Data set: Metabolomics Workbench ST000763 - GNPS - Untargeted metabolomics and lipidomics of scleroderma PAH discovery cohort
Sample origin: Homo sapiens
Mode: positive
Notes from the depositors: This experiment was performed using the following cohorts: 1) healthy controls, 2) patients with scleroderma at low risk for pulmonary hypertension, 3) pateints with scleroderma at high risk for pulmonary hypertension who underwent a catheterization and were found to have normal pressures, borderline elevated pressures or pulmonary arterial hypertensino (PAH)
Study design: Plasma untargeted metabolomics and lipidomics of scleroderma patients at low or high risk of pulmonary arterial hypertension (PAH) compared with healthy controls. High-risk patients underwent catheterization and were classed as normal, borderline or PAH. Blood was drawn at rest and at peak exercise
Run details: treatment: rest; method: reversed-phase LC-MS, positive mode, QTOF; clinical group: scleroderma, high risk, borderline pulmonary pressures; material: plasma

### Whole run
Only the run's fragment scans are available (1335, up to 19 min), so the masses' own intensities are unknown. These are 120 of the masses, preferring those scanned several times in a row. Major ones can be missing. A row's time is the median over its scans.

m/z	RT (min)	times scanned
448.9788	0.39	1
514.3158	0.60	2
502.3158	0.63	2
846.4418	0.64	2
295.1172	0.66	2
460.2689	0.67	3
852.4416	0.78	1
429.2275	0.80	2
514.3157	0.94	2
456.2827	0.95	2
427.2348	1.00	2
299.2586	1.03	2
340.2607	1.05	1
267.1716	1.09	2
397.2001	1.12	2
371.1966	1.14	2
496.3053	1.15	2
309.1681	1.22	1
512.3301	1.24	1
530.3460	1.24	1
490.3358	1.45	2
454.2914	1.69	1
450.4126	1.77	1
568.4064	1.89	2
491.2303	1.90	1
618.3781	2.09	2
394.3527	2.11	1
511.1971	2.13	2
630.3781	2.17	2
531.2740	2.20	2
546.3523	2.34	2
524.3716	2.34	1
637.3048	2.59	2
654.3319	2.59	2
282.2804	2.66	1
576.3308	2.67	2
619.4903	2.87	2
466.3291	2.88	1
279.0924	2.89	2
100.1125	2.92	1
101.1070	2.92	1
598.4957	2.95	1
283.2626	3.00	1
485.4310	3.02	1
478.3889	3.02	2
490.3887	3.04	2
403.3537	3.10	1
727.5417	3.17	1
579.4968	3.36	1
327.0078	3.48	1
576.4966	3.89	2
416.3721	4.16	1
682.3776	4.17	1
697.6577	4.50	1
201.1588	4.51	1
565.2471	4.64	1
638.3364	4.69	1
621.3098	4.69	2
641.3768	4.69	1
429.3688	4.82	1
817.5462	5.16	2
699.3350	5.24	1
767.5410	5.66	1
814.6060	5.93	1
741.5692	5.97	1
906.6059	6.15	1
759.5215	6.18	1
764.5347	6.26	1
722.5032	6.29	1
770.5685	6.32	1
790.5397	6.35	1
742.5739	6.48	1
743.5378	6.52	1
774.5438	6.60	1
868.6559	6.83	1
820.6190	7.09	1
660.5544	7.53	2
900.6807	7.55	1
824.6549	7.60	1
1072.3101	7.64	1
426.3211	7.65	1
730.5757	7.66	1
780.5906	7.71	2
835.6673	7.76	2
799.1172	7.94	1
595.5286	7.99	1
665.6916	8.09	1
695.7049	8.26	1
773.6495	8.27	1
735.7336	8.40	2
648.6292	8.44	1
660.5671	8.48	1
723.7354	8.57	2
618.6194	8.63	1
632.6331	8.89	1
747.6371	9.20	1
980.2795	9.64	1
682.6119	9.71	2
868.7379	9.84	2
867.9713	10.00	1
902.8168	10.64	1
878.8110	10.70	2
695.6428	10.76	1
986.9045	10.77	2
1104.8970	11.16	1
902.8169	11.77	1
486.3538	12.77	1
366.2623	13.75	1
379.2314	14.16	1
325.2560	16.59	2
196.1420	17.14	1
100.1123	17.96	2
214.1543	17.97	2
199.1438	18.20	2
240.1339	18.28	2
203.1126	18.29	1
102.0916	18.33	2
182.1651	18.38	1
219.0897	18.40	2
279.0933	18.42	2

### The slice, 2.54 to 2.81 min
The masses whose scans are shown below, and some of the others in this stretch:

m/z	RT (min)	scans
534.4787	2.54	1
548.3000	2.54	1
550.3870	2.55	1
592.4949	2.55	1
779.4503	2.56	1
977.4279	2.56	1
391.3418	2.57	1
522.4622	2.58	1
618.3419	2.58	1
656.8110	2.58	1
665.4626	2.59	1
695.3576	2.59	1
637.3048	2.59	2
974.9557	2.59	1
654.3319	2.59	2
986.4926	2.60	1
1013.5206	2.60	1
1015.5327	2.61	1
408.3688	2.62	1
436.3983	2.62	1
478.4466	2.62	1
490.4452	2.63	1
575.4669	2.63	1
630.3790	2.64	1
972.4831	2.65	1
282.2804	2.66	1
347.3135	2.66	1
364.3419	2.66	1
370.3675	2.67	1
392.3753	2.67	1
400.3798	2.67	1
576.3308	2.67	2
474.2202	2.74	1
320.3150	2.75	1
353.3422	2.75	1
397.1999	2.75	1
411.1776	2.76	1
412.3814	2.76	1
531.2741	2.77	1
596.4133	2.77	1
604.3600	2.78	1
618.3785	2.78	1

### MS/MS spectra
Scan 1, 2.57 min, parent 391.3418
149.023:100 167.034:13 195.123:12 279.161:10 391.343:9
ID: Ion formula C22H47O5+; adduct and structure open. This scan alone may not settle the call.

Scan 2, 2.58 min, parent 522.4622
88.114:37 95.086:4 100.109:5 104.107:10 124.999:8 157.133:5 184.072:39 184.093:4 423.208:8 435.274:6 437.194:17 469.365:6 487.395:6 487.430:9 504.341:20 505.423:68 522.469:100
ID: Small ions: 104.107 C5H14NO+, 95.086 C7H11+.

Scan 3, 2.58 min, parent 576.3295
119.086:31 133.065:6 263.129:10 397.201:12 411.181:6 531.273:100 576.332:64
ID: Neutral losses: C2H7N to 531.273. Small ions: 119.086 C9H11+. Formula candidates: C28H51NO9P+ 0.39; C35H46NO6+ 0.09.

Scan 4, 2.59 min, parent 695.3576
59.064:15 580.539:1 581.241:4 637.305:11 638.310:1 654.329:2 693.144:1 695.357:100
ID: Ion formula probably C35H57N2O8P2+. This ion alone may not settle the call.
Peaks:
- m/z 581.241 C29H43O8P2+
- m/z 637.305 C33H51O8P2+ (loss of C2H6N2)
- m/z 654.329 C33H54NO8P2+ (loss of C2H3N)
- m/z 695.357 C35H57N2O8P2+ precursor

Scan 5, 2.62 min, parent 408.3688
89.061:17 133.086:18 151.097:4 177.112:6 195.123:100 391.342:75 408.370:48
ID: Tentatively 2-[2-[2-(2-tetradecoxyethoxy)ethoxy]ethoxy]ethanol, CCCCCCCCCCCCCCOCCOCCOCCOCCO or a related isomer (C22H46O5, [M+NH4]+). Class: Organooxygen compounds.
Peaks:
- m/z 151.097 C6H15O4+
- m/z 195.123 C8H19O5+
- m/z 391.342 C22H47O5+ (loss of NH3)
- m/z 408.370 C22H50NO5+ precursor

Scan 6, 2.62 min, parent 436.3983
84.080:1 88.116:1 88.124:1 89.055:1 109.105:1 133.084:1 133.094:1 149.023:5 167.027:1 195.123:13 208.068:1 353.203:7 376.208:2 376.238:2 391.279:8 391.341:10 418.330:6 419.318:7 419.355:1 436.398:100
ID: Tentatively 2-[2-[2-(2-hexadecoxyethoxy)ethoxy]ethoxy]ethanol, CCCCCCCCCCCCCCCCOCCOCCOCCOCCO or a related isomer (C24H50O5, [M+NH4]+).

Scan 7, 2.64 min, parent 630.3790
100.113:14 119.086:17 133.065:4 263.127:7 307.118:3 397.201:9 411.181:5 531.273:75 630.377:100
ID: Small ions: 119.086 C9H11+, 100.113 C6H14N+. Formula candidates: C39H52NO6+ 0.20.

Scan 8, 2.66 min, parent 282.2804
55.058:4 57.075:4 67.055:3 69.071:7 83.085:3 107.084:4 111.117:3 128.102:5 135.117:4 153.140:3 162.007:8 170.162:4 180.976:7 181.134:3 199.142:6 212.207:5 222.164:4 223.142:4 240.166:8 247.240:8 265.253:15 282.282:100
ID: Ion formula probably C18H36NO+.

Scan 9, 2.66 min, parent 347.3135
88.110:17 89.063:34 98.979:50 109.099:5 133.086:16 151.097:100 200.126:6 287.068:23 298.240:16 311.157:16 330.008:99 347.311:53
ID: Tentatively 2-[2-(2-tetradecoxyethoxy)ethoxy]ethanol, CCCCCCCCCCCCCCOCCOCCOCCO or a related isomer (C20H42O4, [M+H]+).

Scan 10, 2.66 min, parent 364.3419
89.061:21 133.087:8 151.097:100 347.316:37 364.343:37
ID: Elutes with scan 9, and together they fit one molecule, C20H42O4, as [M+H]+ there and [M+NH4]+ here. Likely 2-[2-(2-tetradecoxyethoxy)ethoxy]ethanol, CCCCCCCCCCCCCCOCCOCCOCCO or a close isomer (C20H42O4, [M+NH4]+). Class: Organooxygen compounds.
Peaks:
- m/z 151.097 C6H15O4+
- m/z 347.316 C20H43O4+ (loss of NH3)
- m/z 364.343 C20H46NO4+ precursor

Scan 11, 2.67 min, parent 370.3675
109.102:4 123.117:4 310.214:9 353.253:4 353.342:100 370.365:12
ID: C23H48NO2+; most likely C23H44O2 as [M+NH4]+. No structure assigned.
Peaks:
- m/z 109.102 C8H13+
- m/z 123.117 C9H15+
- m/z 353.342 C23H45O2+ (loss of NH3)
- m/z 370.365 C23H48NO2+ precursor

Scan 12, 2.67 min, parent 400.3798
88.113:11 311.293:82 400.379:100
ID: Ion formula probably C24H50NO3+. This scan alone may not settle the call.

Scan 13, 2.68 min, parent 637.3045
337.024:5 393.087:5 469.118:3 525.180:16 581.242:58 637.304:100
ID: Ion formula probably C33H51O8P2+. This ion alone may not settle the call.
Peaks:
- m/z 337.024 C11H15O8P2+
- m/z 393.087 C15H23O8P2+
- m/z 469.118 C21H27O8P2+
- m/z 525.180 C25H35O8P2+
- m/z 581.242 C29H43O8P2+ (loss of C4H8)
- m/z 637.304 C33H51O8P2+ precursor

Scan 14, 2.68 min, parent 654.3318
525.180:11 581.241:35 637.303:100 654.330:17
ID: Ion formula probably C33H54NO8P2+.
Peaks:
- m/z 525.180 C25H35O8P2+
- m/z 581.241 C29H43O8P2+ (loss of C4H11N)
- m/z 637.303 C33H51O8P2+ (loss of NH3)
- m/z 654.330 C33H54NO8P2+ precursor
Structure candidates for C33H50O8P2 [M+NH4]+, most likely first:
- CC(C)(C)c1ccc(OP2(=O)OCC3(CO2)COP(=O)(Oc2ccc(C(C)(C)C)cc2C(C)(C)C)OC3)c(C(C)(C)C)c1 0.38
- not listed 0.62

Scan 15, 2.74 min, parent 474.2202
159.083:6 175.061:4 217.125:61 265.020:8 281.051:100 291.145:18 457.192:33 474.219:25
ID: Reads as siloxane background ion.

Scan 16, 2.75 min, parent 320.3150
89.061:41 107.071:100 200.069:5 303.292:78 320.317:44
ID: Tentatively 2-(2-tetradecoxyethoxy)ethanol, CCCCCCCCCCCCCCOCCOCCO or a related isomer (C18H38O3, [M+NH4]+).
Peaks:
- m/z 107.071 C4H11O3+
- m/z 303.292 C18H39O3+ (loss of NH3)
- m/z 320.317 C18H42NO3+ precursor

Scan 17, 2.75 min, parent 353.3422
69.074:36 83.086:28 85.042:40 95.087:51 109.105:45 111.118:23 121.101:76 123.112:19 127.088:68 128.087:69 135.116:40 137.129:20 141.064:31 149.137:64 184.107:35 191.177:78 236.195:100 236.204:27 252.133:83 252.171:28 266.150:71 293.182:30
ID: Small ions: 127.088 C6H11N2O+, 121.101 C9H13+, 111.118 C8H15+, 83.086 C6H11+.

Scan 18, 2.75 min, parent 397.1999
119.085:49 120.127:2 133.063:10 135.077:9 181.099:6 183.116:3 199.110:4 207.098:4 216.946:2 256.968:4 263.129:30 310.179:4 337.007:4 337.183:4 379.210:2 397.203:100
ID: Ion formula C24H29O5+; adduct and structure open. This scan alone may not settle the call.
Peaks:
- m/z 119.085 C9H11+
- m/z 263.129 C15H19O4+
- m/z 397.203 C24H29O5+ precursor

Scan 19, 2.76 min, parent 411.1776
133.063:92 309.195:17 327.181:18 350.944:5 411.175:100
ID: Ion formula probably C22H28NaO6+.
Peaks:
- m/z 133.063 C7H10NaO+
- m/z 411.175 C22H28NaO6+ precursor

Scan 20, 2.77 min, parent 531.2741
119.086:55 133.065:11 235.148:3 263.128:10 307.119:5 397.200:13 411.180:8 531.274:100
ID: Ion formula probably C33H39O6+. This ion alone may not settle the call.
Peaks:
- m/z 119.086 C9H11+
- m/z 133.065 C9H9O+
- m/z 235.148 C18H19+
- m/z 263.128 C15H19O4+
- m/z 307.119 C16H19O6+
- m/z 397.200 C24H29O5+
- m/z 411.180 C24H27O6+
- m/z 531.274 C33H39O6+ precursor

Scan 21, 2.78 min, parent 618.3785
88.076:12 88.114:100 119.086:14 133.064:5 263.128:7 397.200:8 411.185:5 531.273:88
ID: Small ions: 119.086 C9H11+, 88.076 C4H10NO+.

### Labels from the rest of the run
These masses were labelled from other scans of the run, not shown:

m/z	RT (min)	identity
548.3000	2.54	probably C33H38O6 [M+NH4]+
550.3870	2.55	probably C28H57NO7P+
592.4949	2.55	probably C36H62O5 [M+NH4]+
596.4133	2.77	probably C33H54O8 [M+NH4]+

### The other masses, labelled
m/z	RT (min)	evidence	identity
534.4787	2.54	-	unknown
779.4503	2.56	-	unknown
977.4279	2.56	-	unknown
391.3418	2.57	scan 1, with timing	probably [M+H]+ of the molecule that gives 408.3688 (C22H46O5), usually a lab contaminant
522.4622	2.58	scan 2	unknown
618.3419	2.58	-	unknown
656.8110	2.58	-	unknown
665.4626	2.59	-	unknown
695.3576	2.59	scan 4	tentatively C35H57N2O8P2+
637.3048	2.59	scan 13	tentatively C33H51O8P2+
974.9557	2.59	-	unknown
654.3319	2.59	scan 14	tentatively C33H54NO8P2+
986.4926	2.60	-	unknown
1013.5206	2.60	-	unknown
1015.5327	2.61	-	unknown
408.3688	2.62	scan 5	tentatively 2-[2-[2-(2-tetradecoxyethoxy)ethoxy]ethoxy]ethanol or an isomer, C22H46O5 [M+NH4]+, usually a lab contaminant
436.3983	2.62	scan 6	tentatively 2-[2-[2-(2-hexadecoxyethoxy)ethoxy]ethoxy]ethanol or an isomer, C24H50O5 [M+NH4]+, usually a lab contaminant
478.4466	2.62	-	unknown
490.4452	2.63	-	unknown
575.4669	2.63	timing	probably [M+H]+ of the molecule that gives 592.4949 (C36H62O5)
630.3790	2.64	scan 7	unknown
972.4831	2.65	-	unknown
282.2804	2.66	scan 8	tentatively C18H36NO+
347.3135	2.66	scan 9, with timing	probably [M+H]+ of the molecule that gives 364.3419 (likely 2-[2-(2-tetradecoxyethoxy)ethoxy]ethanol or an isomer), usually a lab contaminant
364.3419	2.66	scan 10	likely 2-[2-(2-tetradecoxyethoxy)ethoxy]ethanol or an isomer, C20H42O4 [M+NH4]+, usually a lab contaminant
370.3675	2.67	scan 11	probably C23H44O2 [M+NH4]+
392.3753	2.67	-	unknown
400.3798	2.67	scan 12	tentatively C24H50NO3+
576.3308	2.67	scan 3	unknown
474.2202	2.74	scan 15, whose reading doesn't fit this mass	unknown
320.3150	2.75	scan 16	tentatively 2-(2-tetradecoxyethoxy)ethanol or an isomer, C18H38O3 [M+NH4]+, usually a lab contaminant
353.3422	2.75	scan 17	unknown
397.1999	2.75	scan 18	probably C24H29O5+
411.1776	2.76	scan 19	tentatively C22H28NaO6+
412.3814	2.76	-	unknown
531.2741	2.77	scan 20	tentatively C33H39O6+
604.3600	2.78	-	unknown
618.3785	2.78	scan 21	unknown

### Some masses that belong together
- At 2.55 min, 2 masses probably come from one molecule, C36H62O5: 592.4949 [M+NH4]+ and 575.4669 [M+H]+.
- At 2.62 min, 2 masses probably come from one molecule, tentatively 2-[2-[2-(2-tetradecoxyethoxy)ethoxy]ethoxy]ethanol or an isomer (C22H46O5), usually a lab contaminant: 408.3688 [M+NH4]+ and 391.3418 [M+H]+.
- At 2.66 min, 2 masses probably come from one molecule, likely 2-[2-(2-tetradecoxyethoxy)ethoxy]ethanol or an isomer (C20H42O4), usually a lab contaminant: 364.3419 [M+NH4]+ and 347.3135 [M+H]+.